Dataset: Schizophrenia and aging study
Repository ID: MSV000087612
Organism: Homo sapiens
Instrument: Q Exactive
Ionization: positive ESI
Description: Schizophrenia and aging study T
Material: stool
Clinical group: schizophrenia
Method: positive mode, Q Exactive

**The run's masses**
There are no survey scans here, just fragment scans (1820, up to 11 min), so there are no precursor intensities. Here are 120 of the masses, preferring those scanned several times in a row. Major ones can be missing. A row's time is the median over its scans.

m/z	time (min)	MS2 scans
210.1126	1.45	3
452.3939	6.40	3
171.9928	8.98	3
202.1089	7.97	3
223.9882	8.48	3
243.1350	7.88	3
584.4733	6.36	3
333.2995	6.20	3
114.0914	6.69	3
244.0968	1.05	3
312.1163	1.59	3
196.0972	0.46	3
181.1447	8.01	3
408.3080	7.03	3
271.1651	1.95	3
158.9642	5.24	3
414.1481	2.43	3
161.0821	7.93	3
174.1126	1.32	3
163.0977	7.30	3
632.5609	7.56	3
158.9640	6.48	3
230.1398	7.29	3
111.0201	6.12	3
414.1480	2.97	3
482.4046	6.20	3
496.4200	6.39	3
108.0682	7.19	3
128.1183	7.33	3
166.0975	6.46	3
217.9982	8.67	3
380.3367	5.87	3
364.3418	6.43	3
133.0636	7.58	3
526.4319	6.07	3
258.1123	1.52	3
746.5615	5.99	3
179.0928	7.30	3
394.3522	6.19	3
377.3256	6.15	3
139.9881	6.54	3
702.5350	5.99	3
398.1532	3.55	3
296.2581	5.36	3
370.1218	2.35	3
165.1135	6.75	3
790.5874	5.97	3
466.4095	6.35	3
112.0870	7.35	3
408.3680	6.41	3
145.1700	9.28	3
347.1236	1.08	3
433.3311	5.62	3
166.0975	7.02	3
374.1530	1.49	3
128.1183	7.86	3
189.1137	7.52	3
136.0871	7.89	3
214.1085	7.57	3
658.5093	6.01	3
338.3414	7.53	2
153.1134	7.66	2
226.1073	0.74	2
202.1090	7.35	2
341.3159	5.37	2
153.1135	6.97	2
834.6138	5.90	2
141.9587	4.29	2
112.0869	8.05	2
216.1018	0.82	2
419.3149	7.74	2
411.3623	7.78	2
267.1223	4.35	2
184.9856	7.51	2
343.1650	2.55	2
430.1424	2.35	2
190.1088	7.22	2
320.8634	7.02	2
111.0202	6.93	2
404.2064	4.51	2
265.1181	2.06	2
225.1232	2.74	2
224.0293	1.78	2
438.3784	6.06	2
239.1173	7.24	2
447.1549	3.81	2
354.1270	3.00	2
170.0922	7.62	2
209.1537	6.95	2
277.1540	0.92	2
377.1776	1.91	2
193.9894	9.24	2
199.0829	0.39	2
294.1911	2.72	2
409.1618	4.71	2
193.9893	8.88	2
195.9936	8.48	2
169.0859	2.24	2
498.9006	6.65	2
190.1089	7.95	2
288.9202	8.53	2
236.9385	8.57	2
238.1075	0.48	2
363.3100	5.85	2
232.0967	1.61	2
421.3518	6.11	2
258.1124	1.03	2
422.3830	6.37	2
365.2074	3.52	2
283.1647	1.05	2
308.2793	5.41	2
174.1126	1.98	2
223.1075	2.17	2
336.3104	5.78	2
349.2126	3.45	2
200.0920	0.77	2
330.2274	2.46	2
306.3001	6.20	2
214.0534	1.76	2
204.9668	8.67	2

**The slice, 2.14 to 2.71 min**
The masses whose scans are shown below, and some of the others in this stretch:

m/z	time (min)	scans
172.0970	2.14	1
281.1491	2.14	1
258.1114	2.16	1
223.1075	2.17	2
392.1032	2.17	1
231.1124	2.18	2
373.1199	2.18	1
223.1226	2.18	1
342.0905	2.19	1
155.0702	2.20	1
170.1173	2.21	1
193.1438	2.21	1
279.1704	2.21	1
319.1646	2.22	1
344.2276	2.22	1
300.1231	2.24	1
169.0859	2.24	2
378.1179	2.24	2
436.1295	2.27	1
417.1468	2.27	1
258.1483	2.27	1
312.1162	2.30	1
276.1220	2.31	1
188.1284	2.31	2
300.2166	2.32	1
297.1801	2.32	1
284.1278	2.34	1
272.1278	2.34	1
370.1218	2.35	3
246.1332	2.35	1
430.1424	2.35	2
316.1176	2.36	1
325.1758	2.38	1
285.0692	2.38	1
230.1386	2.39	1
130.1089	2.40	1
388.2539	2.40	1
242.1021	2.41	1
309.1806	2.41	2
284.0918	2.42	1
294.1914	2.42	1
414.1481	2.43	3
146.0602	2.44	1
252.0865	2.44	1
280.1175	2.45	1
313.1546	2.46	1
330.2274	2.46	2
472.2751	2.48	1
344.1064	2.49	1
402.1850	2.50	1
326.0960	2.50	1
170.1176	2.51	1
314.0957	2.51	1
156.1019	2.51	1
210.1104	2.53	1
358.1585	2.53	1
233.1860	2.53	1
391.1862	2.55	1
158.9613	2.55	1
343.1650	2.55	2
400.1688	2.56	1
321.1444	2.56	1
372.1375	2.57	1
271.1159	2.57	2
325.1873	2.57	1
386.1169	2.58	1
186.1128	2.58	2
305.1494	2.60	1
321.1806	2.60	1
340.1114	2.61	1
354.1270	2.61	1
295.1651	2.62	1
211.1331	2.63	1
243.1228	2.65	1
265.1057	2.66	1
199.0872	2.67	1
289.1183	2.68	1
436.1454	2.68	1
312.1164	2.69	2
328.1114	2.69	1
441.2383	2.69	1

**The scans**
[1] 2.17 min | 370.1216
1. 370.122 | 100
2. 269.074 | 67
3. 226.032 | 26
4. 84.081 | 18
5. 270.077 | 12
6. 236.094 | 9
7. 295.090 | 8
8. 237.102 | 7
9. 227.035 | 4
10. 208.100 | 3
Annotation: C19H20N3O3S+; most likely C19H19N3O3S as [M+H]+. No structure assigned. Confidence 0.96. Class: Benzothiazepines.
Peak formulas, by exact mass:
  370.122 = C19H20N3O3S+ (precursor)
  295.090 = C17H15N2OS+ loss of C2H5NO2
  269.074 = C15H13N2OS+
  237.102 = C15H13N2O+
  236.094 = C15H12N2O+•
  226.032 = C13H8NOS+
  84.081 = C5H10N+
Candidates for C19H19N3O3S [M+H]+, with the chance of each:
  O=C(O)CN1CCN(C2=Nc3ccc(O)cc3Sc3ccccc32)CC1 (in silico) 0.20
  something else 0.80

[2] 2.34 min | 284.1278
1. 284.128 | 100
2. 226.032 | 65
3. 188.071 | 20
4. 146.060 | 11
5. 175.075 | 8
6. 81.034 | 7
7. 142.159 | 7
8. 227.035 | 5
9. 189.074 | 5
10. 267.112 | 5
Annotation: Best ion formula, uncertain: C17H18NO3+.

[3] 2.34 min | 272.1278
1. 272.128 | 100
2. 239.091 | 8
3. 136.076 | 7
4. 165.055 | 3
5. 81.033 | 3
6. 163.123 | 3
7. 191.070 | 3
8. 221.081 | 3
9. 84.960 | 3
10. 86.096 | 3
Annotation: Best ion formula, uncertain: C16H18NO3+.

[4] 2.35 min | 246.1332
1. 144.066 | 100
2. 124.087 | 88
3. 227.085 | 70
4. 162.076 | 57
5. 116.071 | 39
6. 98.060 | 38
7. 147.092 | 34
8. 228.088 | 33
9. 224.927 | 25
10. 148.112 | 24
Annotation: C11H20NO5+; most likely C11H19NO5 as [M+H]+. No structure assigned. Confidence 0.82. Class: Carboxylic acids and derivatives.
Peak formulas, by exact mass:
  162.076 = C6H12NO4+ loss of C5H8O
  148.112 = C10H14N+
  144.066 = C6H10NO3+
  116.071 = C5H10NO2+
  98.060 = C5H8NO+

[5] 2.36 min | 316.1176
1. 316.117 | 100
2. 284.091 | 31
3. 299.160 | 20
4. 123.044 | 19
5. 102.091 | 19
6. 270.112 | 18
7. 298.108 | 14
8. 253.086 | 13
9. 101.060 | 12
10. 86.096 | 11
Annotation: C17H18NO5+; most likely C17H17NO5 as [M+H]+. No structure assigned. Confidence 0.84.
Peak formulas, by exact mass:
  316.117 = C17H18NO5+ (precursor)
  298.108 = C17H16NO4+ loss of H2O
  284.091 = C16H14NO4+ loss of CH4O
  270.112 = C16H16NO3+ loss of CH2O2
  253.086 = C16H13O3+ loss of CH5NO2
  123.044 = C7H7O2+
  102.091 = C5H12NO+
  101.060 = C5H9O2+
  86.096 = C5H12N+

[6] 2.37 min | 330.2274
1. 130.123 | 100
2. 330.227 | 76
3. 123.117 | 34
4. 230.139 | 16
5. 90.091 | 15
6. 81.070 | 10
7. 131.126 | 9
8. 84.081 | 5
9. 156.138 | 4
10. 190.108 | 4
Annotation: C17H32NO5+; most likely C17H31NO5 as [M+H]+. No structure assigned. Confidence 0.98.
Peak formulas, by exact mass:
  330.227 = C17H32NO5+ (precursor)
  230.139 = C11H20NO4+
  156.138 = C9H18NO+
  130.123 = C7H16NO+
  123.117 = C9H15+
  90.091 = C4H12NO+
  84.081 = C5H10N+
  81.070 = C6H9+

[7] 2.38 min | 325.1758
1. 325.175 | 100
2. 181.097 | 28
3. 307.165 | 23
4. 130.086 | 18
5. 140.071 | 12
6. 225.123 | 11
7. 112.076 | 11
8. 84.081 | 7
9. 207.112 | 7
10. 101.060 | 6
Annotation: Composition C16H25N2O5+; not identified further. Confidence 0.93.
Peak formulas, by exact mass:
  325.175 = C16H25N2O5+ (precursor)
  307.165 = C16H23N2O4+ loss of H2O
  225.123 = C11H17N2O3+
  207.112 = C11H15N2O2+
  181.097 = C9H13N2O2+
  140.071 = C7H10NO2+
  130.086 = C6H12NO2+
  112.076 = C6H10NO+
  101.060 = C5H9O2+
  84.081 = C5H10N+

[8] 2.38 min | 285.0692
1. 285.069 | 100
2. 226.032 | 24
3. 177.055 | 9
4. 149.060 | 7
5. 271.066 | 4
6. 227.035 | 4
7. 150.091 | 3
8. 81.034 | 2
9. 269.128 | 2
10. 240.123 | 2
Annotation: Fragments with one fitting formula: 81.034 C5H5O+.

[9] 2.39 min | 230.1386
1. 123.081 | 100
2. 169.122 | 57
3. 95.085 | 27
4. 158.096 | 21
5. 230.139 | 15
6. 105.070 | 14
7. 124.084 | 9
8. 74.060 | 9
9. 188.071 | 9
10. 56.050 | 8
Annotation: Composition C11H20NO4+; not identified further. Confidence 0.98.
Peak formulas, by exact mass:
  230.139 = C11H20NO4+ (precursor)
  169.122 = C10H17O2+ loss of CH3NO2
  158.096 = C11H12N+
  123.081 = C8H11O+
  105.070 = C8H9+
  95.085 = C7H11+
  74.060 = C3H8NO+
  56.050 = C3H6N+

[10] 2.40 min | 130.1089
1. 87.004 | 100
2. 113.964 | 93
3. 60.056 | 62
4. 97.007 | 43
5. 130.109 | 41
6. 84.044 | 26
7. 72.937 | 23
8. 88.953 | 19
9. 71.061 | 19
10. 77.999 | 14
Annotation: C4H12N5+; most likely C4H11N5 as [M+H]+. No structure assigned. Some main peaks are unassigned, so the spectrum may be mixed.

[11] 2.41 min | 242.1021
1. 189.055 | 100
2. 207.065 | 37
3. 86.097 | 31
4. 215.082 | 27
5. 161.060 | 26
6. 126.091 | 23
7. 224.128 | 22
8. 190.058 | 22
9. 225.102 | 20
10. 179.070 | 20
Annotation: Composition C11H16NO5+; not identified further. Confidence 1.00.
Peak formulas, by exact mass:
  207.065 = C11H11O4+ loss of H2O + NH3
  189.055 = C11H9O3+ loss of 2 H2O + NH3
  179.070 = C10H11O3+ loss of CH5NO2
  161.060 = C10H9O2+

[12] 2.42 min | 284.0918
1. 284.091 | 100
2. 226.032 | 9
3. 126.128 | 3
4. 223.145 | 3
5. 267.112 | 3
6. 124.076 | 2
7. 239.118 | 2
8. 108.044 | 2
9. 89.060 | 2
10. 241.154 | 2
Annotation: Fragments with one fitting formula: 108.044 C6H6NO+, 89.060 C4H9O2+. Possible markers: 89.060 (polyethylene glycol unit).

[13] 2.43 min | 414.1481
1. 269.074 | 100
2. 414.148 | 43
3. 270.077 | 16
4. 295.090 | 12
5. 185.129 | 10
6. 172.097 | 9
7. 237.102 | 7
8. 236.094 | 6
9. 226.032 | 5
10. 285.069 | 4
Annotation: C21H24N3O4S+; most likely C21H23N3O4S as [M+H]+. No structure assigned. Confidence 0.97. Class: Benzothiazepines.
Peak formulas, by exact mass:
  414.148 = C21H24N3O4S+ (precursor)
  295.090 = C17H15N2OS+
  285.069 = C15H13N2O2S+
  269.074 = C15H13N2OS+
  237.102 = C15H13N2O+
  226.032 = C13H8NOS+
  185.129 = C9H17N2O2+
  172.097 = C8H14NO3+
Candidates for C21H23N3O4S [M+H]+, with the chance of each:
  O=C(O)COCCN1CCN(C2=Nc3ccc(O)cc3Sc3ccccc32)CC1 (in silico) 0.17
  something else 0.83

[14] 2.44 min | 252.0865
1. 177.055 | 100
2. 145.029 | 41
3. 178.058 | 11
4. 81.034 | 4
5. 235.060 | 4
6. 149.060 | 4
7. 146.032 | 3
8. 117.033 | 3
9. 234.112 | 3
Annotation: Composition C12H14NO5+; not identified further. Confidence 0.99.
Peak formulas, by exact mass:
  177.055 = C10H9O3+ loss of C2H5NO2
  145.029 = C9H5O2+
  81.034 = C5H5O+

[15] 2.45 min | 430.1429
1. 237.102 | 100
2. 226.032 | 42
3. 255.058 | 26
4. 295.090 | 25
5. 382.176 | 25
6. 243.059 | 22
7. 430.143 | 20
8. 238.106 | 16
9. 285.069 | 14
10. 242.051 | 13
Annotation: Tentative formulas, best first: C21H24N3O5S+ 0.80. If right, neutral C21H23N3O5S, [M+H]+. If C21H24N3O5S+: fragment formulas: 382.176 C21H24N3O4+, 295.090 C17H15N2OS+, 285.069 C15H13N2O2S+, 255.058 C14H11N2OS+, 243.059 C13H11N2OS+, 237.102 C15H13N2O+, 226.032 C13H8NOS+.

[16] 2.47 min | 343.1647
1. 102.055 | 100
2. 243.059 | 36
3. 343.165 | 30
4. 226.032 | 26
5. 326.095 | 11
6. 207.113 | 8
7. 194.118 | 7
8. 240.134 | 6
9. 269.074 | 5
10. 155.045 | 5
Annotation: C19H23N2O4+; most likely C19H22N2O4 as [M+H]+. No structure assigned. Confidence 0.82.
Peak formulas, by exact mass:
  343.165 = C19H23N2O4+ (precursor)
  207.113 = C11H15N2O2+
  194.118 = C11H16NO2+
  155.045 = C6H7N2O3+
  102.055 = C4H8NO2+

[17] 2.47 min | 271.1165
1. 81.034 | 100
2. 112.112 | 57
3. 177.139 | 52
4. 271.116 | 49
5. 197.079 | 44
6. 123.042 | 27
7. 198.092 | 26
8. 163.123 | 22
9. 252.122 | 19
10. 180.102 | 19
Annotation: Fragments with one fitting formula: 163.123 C10H15N2+, 112.112 C7H14N+, 81.034 C5H5O+.

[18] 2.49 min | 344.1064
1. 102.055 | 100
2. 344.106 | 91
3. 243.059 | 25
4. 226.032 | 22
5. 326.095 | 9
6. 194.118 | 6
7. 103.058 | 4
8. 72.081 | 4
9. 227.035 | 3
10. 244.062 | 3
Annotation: Best ion formula, uncertain: C17H18N3O3S+. Confidence 0.66.
Peak formulas, by exact mass:
  344.106 = C17H18N3O3S+ (precursor)
  326.095 = C17H16N3O2S+ loss of H2O
  243.059 = C13H11N2OS+
  226.032 = C13H8NOS+
  102.055 = C4H8NO2+

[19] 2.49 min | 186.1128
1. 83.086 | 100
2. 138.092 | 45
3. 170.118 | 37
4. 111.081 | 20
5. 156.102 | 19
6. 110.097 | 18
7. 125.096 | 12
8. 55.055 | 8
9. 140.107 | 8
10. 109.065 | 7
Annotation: C9H16NO3+; most likely C9H15NO3 as [M+H]+. No structure assigned. Confidence 0.82.
Peak formulas, by exact mass:
  156.102 = C8H14NO2+ loss of CH2O
  140.107 = C8H14NO+ loss of CH2O2
  138.092 = C8H12NO+ loss of CH4O2
  125.096 = C8H13O+ loss of CH3NO2
  111.081 = C7H11O+ loss of C2H5NO2
  110.097 = C7H12N+ loss of C2H4O3
  109.065 = C7H9O+ loss of C2H7NO2
  83.086 = C6H11+
  55.055 = C4H7+

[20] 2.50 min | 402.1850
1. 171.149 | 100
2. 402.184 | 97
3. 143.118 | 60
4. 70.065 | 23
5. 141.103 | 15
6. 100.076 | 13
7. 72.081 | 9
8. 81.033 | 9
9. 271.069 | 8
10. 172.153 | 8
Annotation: Best ion formula, uncertain: C21H28N3O3S+. Confidence 0.58.
Peak formulas, by exact mass:
  402.184 = C21H28N3O3S+ (precursor)
  171.149 = C9H19N2O+
  143.118 = C7H15N2O+
  141.103 = C7H13N2O+
  100.076 = C5H10NO+
  81.033 = C5H5O+
  72.081 = C4H10N+
  70.065 = C4H8N+
Candidates for C21H27N3O3S [M+H]+, with the chance of each:
  O=S1(=O)c2ccccc2N(CCCN2CCN(CCO)CC2)c2ccccc21 (in silico) 0.11
  O=S1c2ccccc2N(CCCN2CCN(CCO)CC2)c2cc(O)ccc21 0.05
  something else 0.84

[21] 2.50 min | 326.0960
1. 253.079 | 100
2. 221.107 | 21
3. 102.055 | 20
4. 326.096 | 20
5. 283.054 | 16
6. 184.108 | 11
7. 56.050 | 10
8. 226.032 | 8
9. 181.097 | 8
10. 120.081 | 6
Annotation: Fragments with one fitting formula: 120.081 C8H10N+, 102.055 C4H8NO2+, 56.050 C3H6N+. Tentative formulas, best first: C17H16N3O2S+ 0.41; C11H17N3NaO7+ 0.10.

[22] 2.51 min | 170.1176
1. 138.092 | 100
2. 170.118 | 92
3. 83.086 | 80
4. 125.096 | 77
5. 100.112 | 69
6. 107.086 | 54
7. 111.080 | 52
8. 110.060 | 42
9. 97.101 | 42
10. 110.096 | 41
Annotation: Composition C9H16NO2+; not identified further. Confidence 0.97.
Peak formulas, by exact mass:
  170.118 = C9H16NO2+ (precursor)
  138.092 = C8H12NO+ loss of CH4O
  125.096 = C8H13O+ loss of CH3NO
  111.080 = C7H11O+ loss of C2H5NO
  110.096 = C7H12N+ loss of C2H4O2
  110.060 = C6H8NO+ loss of C3H8O
  107.086 = C8H11+ loss of CH5NO2
  100.112 = C6H14N+ loss of C3H2O2
  97.101 = C7H13+ loss of C2H3NO2
  83.086 = C6H11+ loss of C3H5NO2

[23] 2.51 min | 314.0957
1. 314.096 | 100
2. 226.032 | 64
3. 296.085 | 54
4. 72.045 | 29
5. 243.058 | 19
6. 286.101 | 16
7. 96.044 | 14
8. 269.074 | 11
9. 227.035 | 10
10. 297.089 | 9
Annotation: Best ion formula, uncertain: C16H16N3O2S+. Confidence 0.51.
Peak formulas, by exact mass:
  314.096 = C16H16N3O2S+ (precursor)
  296.085 = C16H14N3OS+ loss of H2O
  286.101 = C15H16N3OS+ loss of CO
  269.074 = C15H13N2OS+ loss of CH3NO
  243.058 = C13H11N2OS+ loss of C3H5NO
  226.032 = C13H8NOS+ loss of C3H8N2O
  96.044 = C5H6NO+
  72.045 = C3H6NO+

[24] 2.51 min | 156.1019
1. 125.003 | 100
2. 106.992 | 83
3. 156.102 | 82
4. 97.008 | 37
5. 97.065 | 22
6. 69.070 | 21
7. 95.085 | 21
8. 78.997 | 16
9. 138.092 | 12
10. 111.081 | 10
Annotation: C8H14NO2+; most likely C8H13NO2 as [M+H]+. No structure assigned. Some main peaks are unassigned, so the spectrum may be mixed.

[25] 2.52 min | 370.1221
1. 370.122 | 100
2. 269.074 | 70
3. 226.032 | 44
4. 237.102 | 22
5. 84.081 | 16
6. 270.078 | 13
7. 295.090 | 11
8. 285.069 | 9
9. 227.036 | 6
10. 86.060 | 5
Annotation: C19H20N3O3S+; most likely C19H19N3O3S as [M+H]+. No structure assigned. Confidence 0.93. Class: Benzothiazepines.
Peak formulas, by exact mass:
  370.122 = C19H20N3O3S+ (precursor)
  295.090 = C17H15N2OS+ loss of C2H5NO2
  285.069 = C15H13N2O2S+ loss of C4H7NO
  269.074 = C15H13N2OS+
  237.102 = C15H13N2O+
  226.032 = C13H8NOS+
  86.060 = C4H8NO+
  84.081 = C5H10N+
Candidates for C19H19N3O3S [M+H]+, with the chance of each:
  O=C(O)CN1CCN(C2=Nc3ccc(O)cc3Sc3ccccc32)CC1 (in silico) 0.20
  something else 0.80

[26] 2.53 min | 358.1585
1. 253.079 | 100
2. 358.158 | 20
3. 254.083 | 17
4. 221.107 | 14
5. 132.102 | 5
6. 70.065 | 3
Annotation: C19H24N3O2S+; most likely C19H23N3O2S as [M+H]+. No structure assigned. Confidence 0.80.
Peak formulas, by exact mass:
  358.158 = C19H24N3O2S+ (precursor)
  253.079 = C15H13N2S+
  221.107 = C15H13N2+
  132.102 = C6H14NO2+
Candidates for C19H23N3O2S [M+H]+, with the chance of each:
  OCCN(CCO)CCN=C1Nc2ccccc2Sc2ccccc21 (in silico) 0.17
  OCCOCCNCCN=C1Nc2ccccc2Sc2ccccc21 (in silico) 0.05
  something else 0.78

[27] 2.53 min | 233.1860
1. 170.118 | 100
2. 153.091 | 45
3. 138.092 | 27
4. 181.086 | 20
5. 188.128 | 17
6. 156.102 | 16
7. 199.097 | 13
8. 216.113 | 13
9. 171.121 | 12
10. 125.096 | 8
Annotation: C11H25N2O3+; most likely C11H21NO3 as [M+NH4]+. No structure assigned. A better scan would help confirm this. Confidence 0.76.
Peak formulas, by exact mass:
  188.128 = C9H18NO3+ loss of C2H7N
  170.118 = C9H16NO2+
  156.102 = C8H14NO2+
  138.092 = C8H12NO+
  125.096 = C8H13O+

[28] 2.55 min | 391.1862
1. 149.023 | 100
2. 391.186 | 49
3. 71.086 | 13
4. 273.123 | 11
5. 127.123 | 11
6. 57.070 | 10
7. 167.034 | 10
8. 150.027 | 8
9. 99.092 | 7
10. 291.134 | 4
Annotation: Tentative formulas, best first: C20H27N2O6+ 0.74. If right, neutral C20H26N2O6, [M+H]+. If C20H27N2O6+: peaks explained: 273.123 C15H17N2O3+, 167.034 C8H7O4+, 149.023 C8H5O3+, 127.123 C7H15N2+, 99.092 C5H11N2+, 71.086 C5H11+, 57.070 C4H9+.

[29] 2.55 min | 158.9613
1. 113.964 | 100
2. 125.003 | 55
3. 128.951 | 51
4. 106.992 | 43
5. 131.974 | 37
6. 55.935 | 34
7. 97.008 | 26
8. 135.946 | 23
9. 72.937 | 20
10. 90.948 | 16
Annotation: Likely salt cluster ion. Confidence 0.80.

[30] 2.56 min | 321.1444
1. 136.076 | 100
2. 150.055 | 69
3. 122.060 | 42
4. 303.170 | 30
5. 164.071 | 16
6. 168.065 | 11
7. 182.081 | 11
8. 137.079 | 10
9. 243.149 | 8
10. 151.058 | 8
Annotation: Best ion formula, uncertain: C16H21N2O5+. This ion alone may not settle the call. Confidence 0.64.
Peak formulas, by exact mass:
  243.149 = C15H19N2O+ loss of CH2O4
  182.081 = C9H12NO3+
  168.065 = C8H10NO3+
  164.071 = C9H10NO2+
  150.055 = C8H8NO2+
  136.076 = C8H10NO+
  122.060 = C7H8NO+

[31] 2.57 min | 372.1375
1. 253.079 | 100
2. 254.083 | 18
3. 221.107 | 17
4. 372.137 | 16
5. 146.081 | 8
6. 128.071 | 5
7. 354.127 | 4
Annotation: C19H22N3O3S+; most likely C19H21N3O3S as [M+H]+. No structure assigned. Confidence 0.87.
Peak formulas, by exact mass:
  372.137 = C19H22N3O3S+ (precursor)
  253.079 = C15H13N2S+
  221.107 = C15H13N2+
  146.081 = C6H12NO3+
  128.071 = C6H10NO2+

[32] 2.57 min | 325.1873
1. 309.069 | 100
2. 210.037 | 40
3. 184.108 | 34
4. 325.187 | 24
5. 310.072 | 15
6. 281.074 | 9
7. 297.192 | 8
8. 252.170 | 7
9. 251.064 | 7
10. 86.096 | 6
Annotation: Best ion formula, uncertain: C15H25N4O4+. A better scan would help confirm this. Some main peaks are unassigned, so the spectrum may be mixed.

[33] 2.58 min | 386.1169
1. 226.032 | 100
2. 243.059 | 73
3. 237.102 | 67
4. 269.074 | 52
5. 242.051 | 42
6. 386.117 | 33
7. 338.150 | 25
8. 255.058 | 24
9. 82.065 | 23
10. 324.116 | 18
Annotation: Level 4: C19H19N3O4S | [M+H]+.
Peak formulas, by exact mass:
  386.117 = C19H20N3O4S+ (precursor)
  338.150 = C19H20N3O3+ loss of OS
  324.116 = C18H18N3OS+ loss of CH2O3
  269.074 = C15H13N2OS+
  255.058 = C14H11N2OS+
  243.059 = C13H11N2OS+
  242.051 = C13H10N2OS+•
  237.102 = C15H13N2O+
  226.032 = C13H8NOS+
  82.065 = C5H8N+

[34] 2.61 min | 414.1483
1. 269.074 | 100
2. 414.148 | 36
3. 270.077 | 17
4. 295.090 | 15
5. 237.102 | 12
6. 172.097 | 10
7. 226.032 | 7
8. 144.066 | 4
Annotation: C21H24N3O4S+; most likely C21H23N3O4S as [M+H]+. No structure assigned. Confidence 0.97. Class: Benzothiazepines.
Peak formulas, by exact mass:
  414.148 = C21H24N3O4S+ (precursor)
  295.090 = C17H15N2OS+
  269.074 = C15H13N2OS+
  237.102 = C15H13N2O+
  226.032 = C13H8NOS+
  172.097 = C8H14NO3+
  144.066 = C6H10NO3+
Candidates for C21H23N3O4S [M+H]+, with the chance of each:
  O=C(O)COCCN1CCN(C2=Nc3ccc(O)cc3Sc3ccccc32)CC1 (in silico) 0.17
  something else 0.83

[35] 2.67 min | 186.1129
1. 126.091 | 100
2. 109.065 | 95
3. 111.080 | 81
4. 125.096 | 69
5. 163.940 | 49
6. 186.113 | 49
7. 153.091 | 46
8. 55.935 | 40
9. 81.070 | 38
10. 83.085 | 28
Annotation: Composition C9H16NO3+; not identified further. Confidence 0.93.
Peak formulas, by exact mass:
  186.113 = C9H16NO3+ (precursor)
  126.091 = C7H12NO+ loss of C2H4O2
  125.096 = C8H13O+ loss of CH3NO2
  111.080 = C7H11O+ loss of C2H5NO2
  109.065 = C7H9O+ loss of C2H7NO2
  83.085 = C6H11+
  81.070 = C6H9+

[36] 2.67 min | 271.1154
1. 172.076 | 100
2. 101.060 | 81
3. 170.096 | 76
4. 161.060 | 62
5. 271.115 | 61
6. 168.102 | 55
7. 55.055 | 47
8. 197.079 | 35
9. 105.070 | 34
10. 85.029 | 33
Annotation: Fragments with one fitting formula: 105.070 C8H9+, 101.060 C5H9O2+, 85.029 C4H5O2+, 55.055 C4H7+.

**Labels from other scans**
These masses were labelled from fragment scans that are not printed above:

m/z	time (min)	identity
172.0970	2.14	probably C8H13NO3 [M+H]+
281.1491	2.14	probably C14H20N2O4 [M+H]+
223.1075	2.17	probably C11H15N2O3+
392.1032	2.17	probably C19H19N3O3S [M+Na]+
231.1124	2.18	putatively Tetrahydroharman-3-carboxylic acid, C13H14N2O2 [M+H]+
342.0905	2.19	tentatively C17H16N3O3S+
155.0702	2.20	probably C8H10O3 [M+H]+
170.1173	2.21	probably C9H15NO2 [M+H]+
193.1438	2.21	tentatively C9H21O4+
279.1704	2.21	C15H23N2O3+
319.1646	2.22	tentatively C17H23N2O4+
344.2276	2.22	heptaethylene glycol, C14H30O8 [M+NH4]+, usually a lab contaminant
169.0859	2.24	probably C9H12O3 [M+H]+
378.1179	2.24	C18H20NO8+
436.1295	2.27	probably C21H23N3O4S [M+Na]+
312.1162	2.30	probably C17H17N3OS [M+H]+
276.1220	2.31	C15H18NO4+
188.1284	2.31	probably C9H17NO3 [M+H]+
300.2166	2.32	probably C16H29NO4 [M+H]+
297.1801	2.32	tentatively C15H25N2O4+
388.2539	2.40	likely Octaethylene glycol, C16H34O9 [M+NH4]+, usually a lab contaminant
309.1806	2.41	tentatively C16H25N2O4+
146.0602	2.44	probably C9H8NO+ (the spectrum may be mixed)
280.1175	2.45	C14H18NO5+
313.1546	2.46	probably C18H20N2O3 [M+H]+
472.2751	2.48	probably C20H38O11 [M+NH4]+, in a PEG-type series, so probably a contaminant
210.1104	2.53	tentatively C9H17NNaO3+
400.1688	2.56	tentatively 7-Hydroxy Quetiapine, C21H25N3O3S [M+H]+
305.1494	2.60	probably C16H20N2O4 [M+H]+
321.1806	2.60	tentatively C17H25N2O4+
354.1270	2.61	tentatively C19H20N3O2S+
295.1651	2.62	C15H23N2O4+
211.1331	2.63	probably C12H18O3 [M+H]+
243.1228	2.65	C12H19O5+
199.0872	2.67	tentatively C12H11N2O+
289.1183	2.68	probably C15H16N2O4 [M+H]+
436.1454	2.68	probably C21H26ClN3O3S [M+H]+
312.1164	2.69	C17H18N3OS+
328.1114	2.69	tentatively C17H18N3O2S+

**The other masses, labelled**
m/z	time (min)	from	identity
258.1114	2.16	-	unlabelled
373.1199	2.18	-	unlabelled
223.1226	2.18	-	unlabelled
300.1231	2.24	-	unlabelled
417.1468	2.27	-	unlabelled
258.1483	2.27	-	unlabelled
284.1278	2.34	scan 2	tentatively C17H18NO3+
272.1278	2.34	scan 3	tentatively C16H18NO3+
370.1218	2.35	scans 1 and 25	probably C19H19N3O3S [M+H]+
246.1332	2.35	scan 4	probably C11H19NO5 [M+H]+
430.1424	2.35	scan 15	unlabelled
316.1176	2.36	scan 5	probably C17H17NO5 [M+H]+
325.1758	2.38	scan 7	C16H25N2O5+
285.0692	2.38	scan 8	unlabelled
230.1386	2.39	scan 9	C11H20NO4+
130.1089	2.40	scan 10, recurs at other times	probably C4H11N5 [M+H]+ (the spectrum may be mixed) (perhaps background, or a peak's tail)
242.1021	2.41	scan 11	C11H16NO5+
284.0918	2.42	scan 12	unlabelled
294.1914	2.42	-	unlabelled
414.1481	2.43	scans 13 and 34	probably C21H23N3O4S [M+H]+
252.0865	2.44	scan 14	C12H14NO5+
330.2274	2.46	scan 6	probably C17H31NO5 [M+H]+
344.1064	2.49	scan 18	tentatively C17H18N3O3S+
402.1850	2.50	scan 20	tentatively C21H28N3O3S+
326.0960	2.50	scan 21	unlabelled
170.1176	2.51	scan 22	C9H16NO2+
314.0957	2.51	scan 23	tentatively C16H16N3O2S+
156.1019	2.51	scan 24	probably C8H13NO2 [M+H]+ (the spectrum may be mixed)
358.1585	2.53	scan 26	probably C19H23N3O2S [M+H]+
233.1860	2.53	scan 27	probably C11H21NO3 [M+NH4]+
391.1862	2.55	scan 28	unlabelled
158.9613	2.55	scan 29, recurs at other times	probably a salt cluster ion (perhaps background, or a peak's tail)
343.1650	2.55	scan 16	probably C19H22N2O4 [M+H]+
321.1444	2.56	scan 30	tentatively C16H21N2O5+
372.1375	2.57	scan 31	probably C19H21N3O3S [M+H]+
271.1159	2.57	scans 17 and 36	unlabelled
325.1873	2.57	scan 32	tentatively C15H25N4O4+ (the spectrum may be mixed)
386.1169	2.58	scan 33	probably C19H19N3O4S [M+H]+
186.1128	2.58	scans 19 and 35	probably C9H15NO3 [M+H]+
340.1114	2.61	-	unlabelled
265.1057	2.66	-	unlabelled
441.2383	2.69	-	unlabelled